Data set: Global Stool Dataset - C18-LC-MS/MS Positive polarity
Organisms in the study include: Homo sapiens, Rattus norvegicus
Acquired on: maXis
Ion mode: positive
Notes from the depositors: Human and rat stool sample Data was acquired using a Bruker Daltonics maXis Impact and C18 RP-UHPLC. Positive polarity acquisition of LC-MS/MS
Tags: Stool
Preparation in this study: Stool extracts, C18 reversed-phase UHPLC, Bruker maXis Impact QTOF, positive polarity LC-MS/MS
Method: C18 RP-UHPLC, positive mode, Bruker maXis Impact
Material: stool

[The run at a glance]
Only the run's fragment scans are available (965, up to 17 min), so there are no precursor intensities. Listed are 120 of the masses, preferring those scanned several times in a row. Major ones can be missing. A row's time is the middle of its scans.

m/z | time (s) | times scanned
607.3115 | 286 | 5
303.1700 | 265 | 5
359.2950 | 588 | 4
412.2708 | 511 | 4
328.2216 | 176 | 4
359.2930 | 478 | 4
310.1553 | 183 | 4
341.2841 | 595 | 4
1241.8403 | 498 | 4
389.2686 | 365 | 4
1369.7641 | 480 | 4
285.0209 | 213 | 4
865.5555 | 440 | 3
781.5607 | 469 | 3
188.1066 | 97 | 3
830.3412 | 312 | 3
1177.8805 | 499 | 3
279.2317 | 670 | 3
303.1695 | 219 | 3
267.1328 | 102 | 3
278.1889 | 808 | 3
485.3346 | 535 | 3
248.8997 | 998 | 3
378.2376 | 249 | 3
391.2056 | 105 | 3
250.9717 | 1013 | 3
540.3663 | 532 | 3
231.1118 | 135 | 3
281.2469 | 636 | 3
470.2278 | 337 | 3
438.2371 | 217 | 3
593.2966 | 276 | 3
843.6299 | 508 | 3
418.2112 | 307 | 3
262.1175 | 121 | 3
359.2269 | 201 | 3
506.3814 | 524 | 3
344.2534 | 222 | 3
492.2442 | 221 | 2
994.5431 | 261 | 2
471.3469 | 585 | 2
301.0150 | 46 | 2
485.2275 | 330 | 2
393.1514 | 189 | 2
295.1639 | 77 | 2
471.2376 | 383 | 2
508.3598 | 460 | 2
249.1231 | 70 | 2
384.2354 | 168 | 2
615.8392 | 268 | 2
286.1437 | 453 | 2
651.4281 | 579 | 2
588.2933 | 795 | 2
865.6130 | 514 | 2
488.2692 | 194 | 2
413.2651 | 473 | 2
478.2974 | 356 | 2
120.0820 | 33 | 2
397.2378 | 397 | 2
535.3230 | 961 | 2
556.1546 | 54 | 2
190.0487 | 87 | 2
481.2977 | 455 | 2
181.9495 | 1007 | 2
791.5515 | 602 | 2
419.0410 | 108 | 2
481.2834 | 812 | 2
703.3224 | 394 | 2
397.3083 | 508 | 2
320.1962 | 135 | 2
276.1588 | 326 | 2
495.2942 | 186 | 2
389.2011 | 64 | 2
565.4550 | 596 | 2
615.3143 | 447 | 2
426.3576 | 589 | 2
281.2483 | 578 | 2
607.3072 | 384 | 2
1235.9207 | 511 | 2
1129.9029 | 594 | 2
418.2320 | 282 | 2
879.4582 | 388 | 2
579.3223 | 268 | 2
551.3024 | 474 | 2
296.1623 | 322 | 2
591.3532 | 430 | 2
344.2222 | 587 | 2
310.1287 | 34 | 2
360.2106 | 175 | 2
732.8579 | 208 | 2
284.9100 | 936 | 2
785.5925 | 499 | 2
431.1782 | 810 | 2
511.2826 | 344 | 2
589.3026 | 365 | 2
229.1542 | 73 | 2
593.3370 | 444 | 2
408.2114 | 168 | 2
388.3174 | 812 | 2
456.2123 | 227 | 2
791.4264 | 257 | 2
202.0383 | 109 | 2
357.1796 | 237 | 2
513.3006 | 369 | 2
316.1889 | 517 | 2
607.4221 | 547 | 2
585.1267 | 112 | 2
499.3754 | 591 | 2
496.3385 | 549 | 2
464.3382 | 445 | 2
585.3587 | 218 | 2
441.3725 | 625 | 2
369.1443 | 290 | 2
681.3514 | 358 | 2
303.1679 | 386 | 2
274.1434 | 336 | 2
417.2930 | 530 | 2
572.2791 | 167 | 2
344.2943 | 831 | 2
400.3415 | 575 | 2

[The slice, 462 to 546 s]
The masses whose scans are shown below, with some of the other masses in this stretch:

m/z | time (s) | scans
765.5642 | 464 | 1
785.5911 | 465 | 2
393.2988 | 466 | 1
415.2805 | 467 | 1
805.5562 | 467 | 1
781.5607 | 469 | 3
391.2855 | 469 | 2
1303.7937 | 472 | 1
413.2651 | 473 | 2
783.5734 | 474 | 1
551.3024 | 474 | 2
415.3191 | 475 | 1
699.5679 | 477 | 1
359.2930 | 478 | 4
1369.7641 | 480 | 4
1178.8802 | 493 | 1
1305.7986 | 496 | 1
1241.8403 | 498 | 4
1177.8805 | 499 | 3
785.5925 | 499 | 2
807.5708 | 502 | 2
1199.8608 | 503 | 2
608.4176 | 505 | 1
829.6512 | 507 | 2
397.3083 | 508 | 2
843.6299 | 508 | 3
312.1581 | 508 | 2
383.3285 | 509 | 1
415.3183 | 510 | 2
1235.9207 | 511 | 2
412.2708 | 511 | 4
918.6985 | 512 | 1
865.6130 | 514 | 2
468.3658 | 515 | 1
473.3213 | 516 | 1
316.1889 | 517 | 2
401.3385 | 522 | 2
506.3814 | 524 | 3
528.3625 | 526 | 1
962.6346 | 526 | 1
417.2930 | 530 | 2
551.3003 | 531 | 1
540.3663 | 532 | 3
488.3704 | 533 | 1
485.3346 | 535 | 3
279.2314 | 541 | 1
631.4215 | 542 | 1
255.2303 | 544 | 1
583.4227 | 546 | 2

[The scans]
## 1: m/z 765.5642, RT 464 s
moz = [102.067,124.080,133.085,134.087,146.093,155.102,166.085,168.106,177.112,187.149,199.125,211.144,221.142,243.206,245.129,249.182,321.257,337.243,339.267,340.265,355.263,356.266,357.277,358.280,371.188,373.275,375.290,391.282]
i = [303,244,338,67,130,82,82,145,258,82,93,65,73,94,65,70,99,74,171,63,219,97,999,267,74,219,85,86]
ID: Best ion formula, uncertain: C48H77O7+. This scan alone may not settle the call.
Annotated peaks:
  187.149 = C14H19+
  245.129 = C19H17+
  249.182 = C16H25O2+
  321.257 = C24H33+
  339.267 = C24H35O+
  355.263 = C24H35O2+
  357.277 = C24H37O2+
  371.188 = C22H27O5+
  373.275 = C24H37O3+
  375.290 = C24H39O3+
  391.282 = C24H39O4+

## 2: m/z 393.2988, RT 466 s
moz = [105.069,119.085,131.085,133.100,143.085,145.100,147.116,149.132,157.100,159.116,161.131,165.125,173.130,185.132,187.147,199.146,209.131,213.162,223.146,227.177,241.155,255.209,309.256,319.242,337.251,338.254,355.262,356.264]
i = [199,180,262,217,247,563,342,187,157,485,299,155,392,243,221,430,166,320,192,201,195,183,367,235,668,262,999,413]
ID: Composition C24H41O4+; not identified further.
Annotated peaks:
  105.069 = C8H9+
  119.085 = C9H11+
  131.085 = C10H11+
  133.100 = C10H13+
  143.085 = C11H11+
  145.100 = C11H13+
  147.116 = C11H15+
  149.132 = C11H17+
  157.100 = C12H13+
  159.116 = C12H15+
  161.131 = C12H17+
  165.125 = C11H17O+
  173.130 = C13H17+
  185.132 = C14H17+
  187.147 = C14H19+
  199.146 = C15H19+
  209.131 = C16H17+
  213.162 = C16H21+
  309.256 = C23H33+

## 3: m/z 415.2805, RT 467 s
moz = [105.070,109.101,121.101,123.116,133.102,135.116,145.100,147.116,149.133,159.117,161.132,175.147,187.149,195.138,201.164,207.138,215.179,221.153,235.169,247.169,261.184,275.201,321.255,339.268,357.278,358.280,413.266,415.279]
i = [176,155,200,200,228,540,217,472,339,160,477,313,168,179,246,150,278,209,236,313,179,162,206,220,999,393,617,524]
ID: Ion C24H40NaO4+, likely [M+Na]+ of C24H40O4; structure open. Likely class: Steroids and steroid derivatives. This scan alone may not settle the call.
Structure candidates for C24H40O4 [M+Na]+, most likely first:
  CC(CCC(=O)O)C1CCC2C3CCC4CC(O)CCC4(C)C3C(O)CC12C (0.06)
  11beta,12beta-Dihydroxy-5beta-cholan-24-oic Acid, CC(CCC(=O)O)C1CCC2C3CCC4CCCCC4(C)C3C(O)C(O)C12C (0.06)
  1beta,3alpha-Dihydroxy-5beta-cholan-24-oic Acid, CC(CCC(=O)O)C1CCC2C3CCC4CC(O)CC(O)C4(C)C3CCC12C (0.05)
  Deoxycholic acid, CC(CCC(=O)O)C1CCC2C3CCC4CC(O)CCC4(C)C3CC(O)C12C (0.04)
  ChenoDeoxyCholic acid, CC(CCC(=O)O)C1CCC2C3C(O)CC4CC(O)CCC4(C)C3CCC12C (0.03)
  not listed (0.76)
Annotated peaks:
  105.070 = C8H9+
  109.101 = C8H13+
  121.101 = C9H13+
  123.116 = C9H15+
  133.102 = C10H13+
  135.116 = C10H15+
  147.116 = C11H15+
  149.133 = C11H17+
  159.117 = C12H15+
  161.132 = C12H17+
  175.147 = C13H19+
  187.149 = C14H19+
  195.138 = C12H19O2+
  201.164 = C15H21+
  207.138 = C13H19O2+
  215.179 = C16H23+
  221.153 = C14H21O2+
  235.169 = C15H23O2+
  247.169 = C16H23O2+
  275.201 = C18H27O2+
  415.279 = precursor

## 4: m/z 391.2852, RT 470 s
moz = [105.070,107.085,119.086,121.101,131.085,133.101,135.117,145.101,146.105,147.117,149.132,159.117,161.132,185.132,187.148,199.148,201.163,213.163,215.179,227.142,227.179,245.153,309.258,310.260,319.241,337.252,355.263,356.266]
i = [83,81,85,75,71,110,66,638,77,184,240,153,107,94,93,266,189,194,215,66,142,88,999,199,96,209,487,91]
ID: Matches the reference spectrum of 12-Ketolithocholic acid. Formula C24H38O4, ion [M+H]+, structure CC(CCC(=O)O)C1CCC2C3CCC4CC(O)CCC4(C)C3CC(=O)C12C. Stereochemistry is not determined.
Annotated peaks:
  105.070 = C8H9+
  107.085 = C8H11+
  119.086 = C9H11+
  121.101 = C9H13+
  131.085 = C10H11+
  133.101 = C10H13+
  135.117 = C10H15+
  145.101 = C11H13+
  147.117 = C11H15+
  149.132 = C11H17+
  159.117 = C12H15+
  161.132 = C12H17+
  185.132 = C14H17+
  187.148 = C14H19+
  199.148 = C15H19+
  201.163 = C15H21+
  213.163 = C16H21+
  215.179 = C16H23+
  227.179 = C17H23+
  245.153 = C16H21O2+
  309.258 = C23H33+
  319.241 = C24H31+
  337.252 = C24H33O+ (3 H2O lost)
  355.263 = C24H35O2+ (2 H2O lost)

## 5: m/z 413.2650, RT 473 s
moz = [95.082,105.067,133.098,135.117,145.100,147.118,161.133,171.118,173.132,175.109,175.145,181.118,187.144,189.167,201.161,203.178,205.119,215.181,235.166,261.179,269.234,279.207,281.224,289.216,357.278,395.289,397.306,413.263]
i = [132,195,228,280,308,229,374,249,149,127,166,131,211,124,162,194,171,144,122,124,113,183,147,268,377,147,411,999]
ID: Elutes with scan 4, and the two masses fit one molecule, C24H38O4, as [M+H]+ there and [M+Na]+ here. That would make the ion C24H38NaO4+.
Structure candidates for C24H38O4 [M+Na]+, most likely first:
  Apocholic acid, CC(CCC(=O)O)C1CCC2=C3CCC4CC(O)CCC4(C)C3CC(O)C21C (0.27)
  3beta,6beta-Dihydroxychol-4-en-24-oic Acid, CC(CCC(=O)O)C1CCC2C3CC(O)C4=CC(O)CCC4(C)C3CCC12C (0.03)
  not listed (0.70)
Annotated peaks:
  135.117 = C10H15+
  147.118 = C11H15+
  161.133 = C12H17+
  171.118 = C13H15+
  173.132 = C13H17+
  175.109 = C10H16NaO+
  181.118 = C9H18NaO2+
  215.181 = C16H23+
  261.179 = C15H26NaO2+
  413.263 = precursor

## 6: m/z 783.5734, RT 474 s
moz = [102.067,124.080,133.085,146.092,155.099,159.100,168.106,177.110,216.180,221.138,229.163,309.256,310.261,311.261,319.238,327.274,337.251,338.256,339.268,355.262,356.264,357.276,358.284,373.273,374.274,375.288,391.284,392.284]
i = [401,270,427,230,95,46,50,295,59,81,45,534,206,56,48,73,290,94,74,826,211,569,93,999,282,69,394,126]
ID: Ion C48H79O8+, likely [M+H]+ of C48H78O8; structure open. This scan alone may not settle the call.
Structure candidates for C48H78O8 [M+H]+, most likely first:
  CC(CCC(=O)O)C1CCC2C3C(O)CC4CC(OC(=O)CCC(C)C5CCC6C7C(O)CC8CC(O)CCC8(C)C7CC(O)C56C)CCC4(C)C3CCC12C (0.27)
  CC(CCC(=O)OC1CCC2(C)C(C1)CC(O)C1C2CC(O)C2(C)C(C(C)CCC(=O)O)CCC12)C1CCC2C3CCC4CC(O)CCC4(C)C3CC(O)C12C (0.07)
  CC(CCC(=O)OC1CCC2(C)C(C1)CC(O)C1C2CC(O)C2(C)C(C(C)CCC(=O)O)CCC12)C1CCC2C3C(O)CC4CC(O)CCC4(C)C3CCC12C (0.05)
  not listed (0.61)
Annotated peaks:
  159.100 = C8H15O3+
  309.256 = C23H33+
  319.238 = C24H31+
  337.251 = C24H33O+
  339.268 = C24H35O+
  355.262 = C24H35O2+
  357.276 = C24H37O2+
  373.273 = C24H37O3+
  375.288 = C24H39O3+
  391.284 = C24H39O4+

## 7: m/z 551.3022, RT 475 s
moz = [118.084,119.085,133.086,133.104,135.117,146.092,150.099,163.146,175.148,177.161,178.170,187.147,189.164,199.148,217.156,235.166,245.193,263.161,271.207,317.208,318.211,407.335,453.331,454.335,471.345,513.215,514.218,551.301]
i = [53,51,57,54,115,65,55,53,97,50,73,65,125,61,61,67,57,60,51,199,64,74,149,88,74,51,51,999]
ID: Precursor loses SO3 to 471.345. Small ions: 118.084 C5H12NO2+.

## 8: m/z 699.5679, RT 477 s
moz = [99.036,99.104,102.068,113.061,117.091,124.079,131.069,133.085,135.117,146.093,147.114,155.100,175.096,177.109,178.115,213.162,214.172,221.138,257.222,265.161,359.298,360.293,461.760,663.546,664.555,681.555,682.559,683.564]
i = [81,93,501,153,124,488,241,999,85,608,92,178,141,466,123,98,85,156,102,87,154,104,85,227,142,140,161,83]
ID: Precursor loses H2O to 681.555, 2 H2O to 663.546. Small ions: 135.117 C10H15+, 113.061 C6H9O2+.

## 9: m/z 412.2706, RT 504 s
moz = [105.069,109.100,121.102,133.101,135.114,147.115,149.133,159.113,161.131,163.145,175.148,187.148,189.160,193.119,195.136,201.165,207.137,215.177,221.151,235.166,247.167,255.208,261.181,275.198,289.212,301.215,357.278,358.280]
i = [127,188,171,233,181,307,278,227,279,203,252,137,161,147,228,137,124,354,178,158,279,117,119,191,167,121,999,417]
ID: Small ions: 149.133 C11H17+, 133.101 C10H13+, 121.102 C9H13+.

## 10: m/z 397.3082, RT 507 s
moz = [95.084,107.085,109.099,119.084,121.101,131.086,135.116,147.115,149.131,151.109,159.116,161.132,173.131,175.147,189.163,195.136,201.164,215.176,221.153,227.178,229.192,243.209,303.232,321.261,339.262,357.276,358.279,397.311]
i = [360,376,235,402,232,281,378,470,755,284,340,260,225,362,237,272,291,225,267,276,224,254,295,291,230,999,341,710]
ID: Composition C27H41O2+; not identified further.
Annotated peaks:
  95.084 = C7H11+
  107.085 = C8H11+
  109.099 = C8H13+
  119.084 = C9H11+
  121.101 = C9H13+
  131.086 = C10H11+
  135.116 = C10H15+
  147.115 = C11H15+
  149.131 = C11H17+
  159.116 = C12H15+
  161.132 = C12H17+
  173.131 = C13H17+
  175.147 = C13H19+
  189.163 = C14H21+
  195.136 = C12H19O2+
  201.164 = C15H21+
  215.176 = C16H23+
  221.153 = C14H21O2+
  227.178 = C17H23+
  229.192 = C17H25+
  243.209 = C18H27+
  303.232 = C20H31O2+ (C7H10 lost)
  357.276 = C24H37O2+ (C3H4 lost)
  397.311 = precursor

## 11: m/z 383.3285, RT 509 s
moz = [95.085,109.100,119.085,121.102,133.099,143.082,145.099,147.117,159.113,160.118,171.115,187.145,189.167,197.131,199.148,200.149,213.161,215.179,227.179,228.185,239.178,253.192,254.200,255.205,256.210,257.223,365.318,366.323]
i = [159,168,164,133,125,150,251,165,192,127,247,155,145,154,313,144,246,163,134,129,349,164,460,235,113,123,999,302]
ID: Composition C27H43O+; not identified further. Likely class: Steroids and steroid derivatives. This scan alone may not settle the call.
Annotated peaks:
  95.085 = C7H11+
  109.100 = C8H13+
  119.085 = C9H11+
  121.102 = C9H13+
  133.099 = C10H13+
  145.099 = C11H13+
  147.117 = C11H15+
  171.115 = C13H15+
  187.145 = C14H19+
  197.131 = C15H17+
  199.148 = C15H19+
  213.161 = C16H21+
  215.179 = C16H23+
  227.179 = C17H23+
  239.178 = C18H23+
  253.192 = C19H25+
  257.223 = C19H29+
  365.318 = C27H41+ (H2O lost)

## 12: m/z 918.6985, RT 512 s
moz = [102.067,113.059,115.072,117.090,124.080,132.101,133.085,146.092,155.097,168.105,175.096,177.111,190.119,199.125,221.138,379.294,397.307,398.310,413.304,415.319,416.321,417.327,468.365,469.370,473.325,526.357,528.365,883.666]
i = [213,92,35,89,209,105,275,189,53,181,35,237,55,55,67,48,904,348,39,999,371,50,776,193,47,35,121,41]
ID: Composition C54H96NO10+; not identified further. This ion alone may not settle the call.
Annotated peaks:
  113.059 = C6H9O2+
  117.090 = C6H13O2+
  132.101 = C6H14NO2+
  379.294 = C27H39O+
  397.307 = C27H41O2+
  415.319 = C27H43O3+
  473.325 = C29H45O5+
  528.365 = C32H50NO5+
  883.666 = C54H91O9+ (H2O + NH3 lost)

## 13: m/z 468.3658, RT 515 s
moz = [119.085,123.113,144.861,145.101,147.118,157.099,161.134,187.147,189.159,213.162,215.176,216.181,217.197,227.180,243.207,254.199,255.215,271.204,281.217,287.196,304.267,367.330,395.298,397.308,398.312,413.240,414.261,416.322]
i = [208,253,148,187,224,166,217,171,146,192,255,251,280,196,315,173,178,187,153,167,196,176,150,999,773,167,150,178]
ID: Best ion formula, uncertain: C27H50NO5+.
Structure candidates for C27H46O5 [M+NH4]+, most likely first:
  trihydroxycholestanoic acid, CC(CCCC(C)C1CCC2C3C(O)CC4CC(O)CCC4(C)C3CC(O)C12C)C(=O)O (0.15)
  not listed (0.85)
Annotated peaks:
  119.085 = C9H11+
  145.101 = C11H13+
  157.099 = C12H13+
  187.147 = C14H19+
  213.162 = C16H21+
  215.176 = C16H23+
  217.197 = C16H25+
  227.180 = C17H23+
  243.207 = C18H27+
  397.308 = C27H41O2+

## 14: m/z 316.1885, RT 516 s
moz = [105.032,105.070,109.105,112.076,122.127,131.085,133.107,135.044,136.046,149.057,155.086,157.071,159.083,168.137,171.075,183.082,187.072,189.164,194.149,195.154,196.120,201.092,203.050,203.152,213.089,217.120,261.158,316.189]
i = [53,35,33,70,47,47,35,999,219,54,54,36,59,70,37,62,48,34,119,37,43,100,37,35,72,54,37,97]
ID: Best ion formula, uncertain: C19H26NO3+.
Annotated peaks:
  105.032 = C7H5O+
  112.076 = C6H10NO+
  131.085 = C10H11+
  135.044 = C8H7O2+
  155.086 = C12H11+
  168.137 = C10H18NO+
  201.092 = C13H13O2+
  213.089 = C14H13O2+
  217.120 = C14H17O2+ (C5H9NO lost)
  316.189 = precursor

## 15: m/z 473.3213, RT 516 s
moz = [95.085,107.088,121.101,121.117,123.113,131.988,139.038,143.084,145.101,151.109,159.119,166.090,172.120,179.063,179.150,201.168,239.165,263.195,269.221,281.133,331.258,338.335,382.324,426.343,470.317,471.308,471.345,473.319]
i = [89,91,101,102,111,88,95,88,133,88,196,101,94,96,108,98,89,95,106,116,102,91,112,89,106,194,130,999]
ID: Best ion formula, uncertain: C27H46NaO5+. This ion alone may not settle the call.

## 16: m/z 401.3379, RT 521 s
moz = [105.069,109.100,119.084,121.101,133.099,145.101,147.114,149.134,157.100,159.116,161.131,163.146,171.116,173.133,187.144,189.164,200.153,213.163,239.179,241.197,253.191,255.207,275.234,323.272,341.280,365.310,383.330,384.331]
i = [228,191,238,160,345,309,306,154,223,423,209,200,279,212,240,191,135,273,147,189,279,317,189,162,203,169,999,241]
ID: Tentatively 5beta-cholestane-3alpha,7alpha,12alpha,26-tetrol, CC(CO)CCCC(C)C1CCC2C3C(O)CC4CC(O)CCC4(C)C3CC(O)C12C or a related isomer (C27H48O4, [M+H-2H2O]+). Likely class: Steroids and steroid derivatives.
Structure candidates, most likely first:
  5beta-cholestane-3alpha,7alpha,12alpha,26-tetrol, CC(CO)CCCC(C)C1CCC2C3C(O)CC4CC(O)CCC4(C)C3CC(O)C12C as [M+H-2H2O]+ (0.26)
  16alpha,27-dihydroxycholesterol, CC(CO)CCCC(C)C1C(O)CC2C3CC=C4CC(O)CCC4(C)C3CCC21C as [M+H-H2O]+ (0.05)
  CC(CO)CCCC(C)C1CC(O)C2=C3CCC4CC(O)CCC4(C)C3CCC21C as [M+H-H2O]+ (0.05)
  cholest-5-ene-3beta,7alpha,26-triol, CC(CO)CCCC(C)C1CCC2C3C(O)C=C4CC(O)CCC4(C)C3CCC12C as [M+H-H2O]+ (0.03)
  25-epoxycholesterol, CC(CCC1OC1(C)C)C1CCC2C3CC=C4CC(O)CCC4(C)C3CCC12C as [M+H]+ (0.03)
  not listed (0.58)
Annotated peaks:
  105.069 = C8H9+
  109.100 = C8H13+
  119.084 = C9H11+
  121.101 = C9H13+
  145.101 = C11H13+
  149.134 = C11H17+
  157.100 = C12H13+
  159.116 = C12H15+
  161.131 = C12H17+
  163.146 = C12H19+
  171.116 = C13H15+
  173.133 = C13H17+
  189.164 = C14H21+
  213.163 = C16H21+
  255.207 = C19H27+
  275.234 = C19H31O+
  323.272 = C24H35+
  341.280 = C24H37O+ (C3H8O lost)
  383.330 = C27H43O+ (H2O lost)

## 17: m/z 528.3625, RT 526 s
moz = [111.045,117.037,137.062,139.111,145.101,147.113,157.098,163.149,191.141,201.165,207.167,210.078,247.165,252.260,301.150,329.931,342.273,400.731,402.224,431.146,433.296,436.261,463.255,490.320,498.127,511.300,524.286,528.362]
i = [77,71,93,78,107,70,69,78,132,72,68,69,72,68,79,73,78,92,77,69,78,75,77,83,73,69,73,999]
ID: Best ion formula, uncertain: C30H51NNaO5+. This ion alone may not settle the call.

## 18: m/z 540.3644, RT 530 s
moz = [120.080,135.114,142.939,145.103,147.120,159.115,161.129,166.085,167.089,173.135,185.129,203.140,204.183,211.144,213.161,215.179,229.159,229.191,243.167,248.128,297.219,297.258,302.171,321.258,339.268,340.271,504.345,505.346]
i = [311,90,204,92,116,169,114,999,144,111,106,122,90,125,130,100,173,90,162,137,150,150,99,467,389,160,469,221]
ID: [M+H]+ of C33H49NO5; best candidate, uncertain: Phe-DCA, CC(CCC(=O)NC(Cc1ccccc1)C(=O)O)C1CCC2C3CCC4CC(O)CCC4(C)C3CC(O)C12C. Likely class: Steroids and steroid derivatives.
Structure candidates for C33H49NO5 [M+H]+, most likely first:
  Phe-DCA, CC(CCC(=O)NC(Cc1ccccc1)C(=O)O)C1CCC2C3CCC4CC(O)CCC4(C)C3CC(O)C12C (0.63)
  Phenylalanine conjugated chenodeoxycholic acid, CC(CCC(=O)NC(Cc1ccccc1)C(=O)O)C1CCC2C3C(O)CC4CC(O)CCC4(C)C3CCC12C (0.04)
  not listed (0.33)
Annotated peaks:
  120.080 = C8H10N+
  159.115 = C12H15+
  166.085 = C9H12NO2+
  203.140 = C14H19O+
  213.161 = C16H21+
  215.179 = C16H23+
  229.159 = C16H21O+
  248.128 = C14H18NO3+
  297.219 = C21H29O+
  297.258 = C22H33+
  302.171 = C18H24NO3+
  321.258 = C24H33+
  339.268 = C24H35O+
  504.345 = C33H46NO3+ (2 H2O lost)

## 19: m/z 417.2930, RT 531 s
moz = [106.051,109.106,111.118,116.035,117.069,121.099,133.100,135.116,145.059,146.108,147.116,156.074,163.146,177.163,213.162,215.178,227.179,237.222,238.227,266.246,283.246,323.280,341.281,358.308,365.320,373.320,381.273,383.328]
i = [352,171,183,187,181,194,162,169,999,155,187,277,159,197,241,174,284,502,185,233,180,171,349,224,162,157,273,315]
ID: Ion C21H41N2O6+, likely [M+H]+ of C21H40N2O6; structure open. This scan alone may not settle the call.
Structure candidates for C21H40N2O6 [M+H]+, most likely first:
  CCCCCCCCCCCCCC(O)CC(=O)NCC(=O)NC(CO)C(=O)O (in silico) (0.12)
  CC(C)CCCCCCCCCCC(O)CC(=O)NCC(=O)NC(CO)C(=O)O (in silico) (0.05)
  not listed (0.83)
Annotated peaks:
  111.118 = C8H15+
  116.035 = C4H6NO3+
  117.069 = C9H9+
  121.099 = C9H13+
  133.100 = C10H13+
  135.116 = C10H15+
  145.059 = C5H9N2O3+
  147.116 = C11H15+
  163.146 = C12H19+
  177.163 = C13H21+
  213.162 = C16H21+
  215.178 = C16H23+
  227.179 = C17H23+
  237.222 = C16H29O+
  266.246 = C17H32NO+
  341.281 = C19H37N2O3+ (C2H4O3 lost)
  381.273 = C21H37N2O4+ (2 H2O lost)

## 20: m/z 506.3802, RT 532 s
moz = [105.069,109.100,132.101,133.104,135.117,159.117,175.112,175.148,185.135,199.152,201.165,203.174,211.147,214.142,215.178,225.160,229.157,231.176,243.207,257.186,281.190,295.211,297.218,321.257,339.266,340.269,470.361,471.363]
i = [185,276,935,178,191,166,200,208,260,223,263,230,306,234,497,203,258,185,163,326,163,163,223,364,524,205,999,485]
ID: Likely leucinodeoxycholic acid, CC(C)CC(NC(=O)CCC(C)C1CCC2C3CCC4CC(O)CCC4(C)C3CC(O)C12C)C(=O)O or a close isomer (C30H51NO5, [M+H]+). Likely class: Steroids and steroid derivatives.
Annotated peaks:
  105.069 = C8H9+
  109.100 = C8H13+
  132.101 = C6H14NO2+
  135.117 = C10H15+
  159.117 = C12H15+
  175.112 = C12H15O+
  175.148 = C13H19+
  201.165 = C15H21+
  211.147 = C16H19+
  214.142 = C11H20NO3+
  215.178 = C16H23+
  229.157 = C16H21O+
  231.176 = C16H23O+
  243.207 = C18H27+
  470.361 = C30H48NO3+ (2 H2O lost)

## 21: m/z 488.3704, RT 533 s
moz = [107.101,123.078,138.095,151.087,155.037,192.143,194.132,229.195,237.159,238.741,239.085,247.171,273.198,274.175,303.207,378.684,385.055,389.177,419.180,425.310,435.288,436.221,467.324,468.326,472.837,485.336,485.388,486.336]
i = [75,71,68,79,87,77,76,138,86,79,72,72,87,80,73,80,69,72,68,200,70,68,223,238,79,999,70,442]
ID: Best ion formula, uncertain: C30H50NO4+. This scan alone may not settle the call. Much of the strong signal is not assigned to this ion.

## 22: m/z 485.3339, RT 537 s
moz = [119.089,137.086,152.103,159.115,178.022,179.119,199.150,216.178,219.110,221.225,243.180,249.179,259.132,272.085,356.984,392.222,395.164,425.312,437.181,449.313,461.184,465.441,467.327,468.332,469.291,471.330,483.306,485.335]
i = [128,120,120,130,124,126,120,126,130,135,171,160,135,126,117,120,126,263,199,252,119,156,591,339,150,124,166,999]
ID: Best ion formula, uncertain: C29H45N2O4+. This scan alone may not settle the call.
Annotated peaks:
  159.115 = C12H15+
  179.119 = C10H15N2O+
  219.110 = C12H15N2O2+
  221.225 = C16H29+
  249.179 = C11H25N2O4+
  259.132 = C16H19O3+
  425.312 = C27H41N2O2+ (C2H4O2 lost)
  449.313 = C29H41N2O2+ (2 H2O lost)
  467.327 = C29H43N2O3+ (H2O lost)
  485.335 = precursor

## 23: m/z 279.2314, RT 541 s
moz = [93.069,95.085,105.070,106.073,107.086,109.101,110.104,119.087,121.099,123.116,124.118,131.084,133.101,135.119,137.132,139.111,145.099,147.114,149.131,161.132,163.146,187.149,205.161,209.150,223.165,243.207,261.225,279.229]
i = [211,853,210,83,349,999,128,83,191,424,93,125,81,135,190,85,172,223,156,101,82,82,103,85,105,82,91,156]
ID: Composition C18H31O2+; not identified further.
Annotated peaks:
  93.069 = C7H9+
  95.085 = C7H11+
  105.070 = C8H9+
  107.086 = C8H11+
  109.101 = C8H13+
  121.099 = C9H13+
  123.116 = C9H15+
  131.084 = C10H11+
  133.101 = C10H13+
  137.132 = C10H17+
  139.111 = C9H15O+
  145.099 = C11H13+
  149.131 = C11H17+
  161.132 = C12H17+
  163.146 = C12H19+
  209.150 = C13H21O2+ (C5H10 lost)
  279.229 = precursor

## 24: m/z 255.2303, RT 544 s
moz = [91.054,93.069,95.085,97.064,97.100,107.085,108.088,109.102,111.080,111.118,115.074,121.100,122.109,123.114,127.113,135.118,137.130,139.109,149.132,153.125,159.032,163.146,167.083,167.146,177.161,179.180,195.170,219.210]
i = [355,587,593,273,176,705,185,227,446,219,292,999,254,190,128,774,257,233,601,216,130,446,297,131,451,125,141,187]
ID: Composition C16H31O2+; not identified further.
Annotated peaks:
  91.054 = C7H7+
  93.069 = C7H9+
  95.085 = C7H11+
  97.064 = C6H9O+
  97.100 = C7H13+
  107.085 = C8H11+
  109.102 = C8H13+
  111.080 = C7H11O+
  111.118 = C8H15+
  115.074 = C6H11O2+
  121.100 = C9H13+
  127.113 = C8H15O+
  135.118 = C10H15+
  137.130 = C10H17+
  139.109 = C9H15O+
  177.161 = C13H21+
  179.180 = C13H23+ (C3H8O2 lost)
  219.210 = C16H27+ (2 H2O lost)

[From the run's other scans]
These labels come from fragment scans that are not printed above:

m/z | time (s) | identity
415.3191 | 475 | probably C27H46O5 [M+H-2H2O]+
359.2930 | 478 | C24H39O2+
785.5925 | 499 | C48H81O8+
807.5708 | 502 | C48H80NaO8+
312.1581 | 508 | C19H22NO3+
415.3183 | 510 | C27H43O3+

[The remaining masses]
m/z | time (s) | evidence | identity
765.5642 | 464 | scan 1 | tentatively C48H77O7+
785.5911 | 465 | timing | probably [2M+H]+ of the molecule that gives 415.2805 (C24H40O4)
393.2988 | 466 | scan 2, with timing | probably [M+H]+ of the molecule that gives 415.2805 (C24H40O4)
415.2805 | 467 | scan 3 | probably C24H40O4 [M+Na]+
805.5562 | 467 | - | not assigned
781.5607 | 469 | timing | probably [2M+H]+ of the molecule that gives 391.2855 (putatively 12-Ketolithocholic acid)
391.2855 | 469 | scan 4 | putatively 12-Ketolithocholic acid, C24H38O4 [M+H]+
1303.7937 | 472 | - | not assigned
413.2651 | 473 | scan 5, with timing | probably [M+Na]+ of the molecule that gives 391.2855 (putatively 12-Ketolithocholic acid)
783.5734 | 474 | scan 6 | probably C48H78O8 [M+H]+
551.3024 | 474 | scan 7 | not assigned
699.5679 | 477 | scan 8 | not assigned
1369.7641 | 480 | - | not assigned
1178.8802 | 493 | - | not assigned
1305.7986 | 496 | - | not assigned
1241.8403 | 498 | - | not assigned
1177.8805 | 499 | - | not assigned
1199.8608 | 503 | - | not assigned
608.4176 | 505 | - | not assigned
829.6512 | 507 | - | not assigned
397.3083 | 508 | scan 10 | C27H41O2+
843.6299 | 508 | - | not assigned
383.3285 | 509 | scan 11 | probably C27H43O+
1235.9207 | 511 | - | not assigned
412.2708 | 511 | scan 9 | not assigned
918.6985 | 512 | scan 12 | probably C54H96NO10+
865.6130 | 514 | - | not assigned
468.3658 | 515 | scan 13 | tentatively C27H50NO5+
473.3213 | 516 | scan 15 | tentatively C27H46NaO5+
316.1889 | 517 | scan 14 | tentatively C19H26NO3+
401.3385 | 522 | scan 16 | tentatively 5beta-cholestane-3alpha,7alpha,12alpha,26-tetrol or an isomer, C27H48O4 [M+H-2H2O]+
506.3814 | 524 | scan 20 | likely leucinodeoxycholic acid or an isomer, C30H51NO5 [M+H]+
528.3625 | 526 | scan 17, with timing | probably [M+Na]+ of the molecule that gives 506.3814 (likely leucinodeoxycholic acid or an isomer)
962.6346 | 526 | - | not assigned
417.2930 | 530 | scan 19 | probably C21H40N2O6 [M+H]+
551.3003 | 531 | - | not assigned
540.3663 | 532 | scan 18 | tentatively Phe-DCA, C33H49NO5 [M+H]+
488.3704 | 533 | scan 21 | tentatively C30H50NO4+ (the spectrum may be mixed)
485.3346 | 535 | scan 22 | tentatively C29H45N2O4+
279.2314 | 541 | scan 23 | C18H31O2+
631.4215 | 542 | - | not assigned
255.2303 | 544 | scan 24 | C16H31O2+
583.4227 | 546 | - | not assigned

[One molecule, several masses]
- At 467 s, 3 masses probably come from one molecule, C24H40O4: 415.2805 [M+Na]+, 393.2988 [M+H]+ and 785.5911 [2M+H]+.
- At 469 s, 3 masses probably come from one molecule, putatively 12-Ketolithocholic acid (C24H38O4): 391.2855 [M+H]+, 413.2651 [M+Na]+ and 781.5607 [2M+H]+.
- At 524 s, 2 masses probably come from one molecule, likely leucinodeoxycholic acid or an isomer (C30H51NO5): 506.3814 [M+H]+ and 528.3625 [M+Na]+.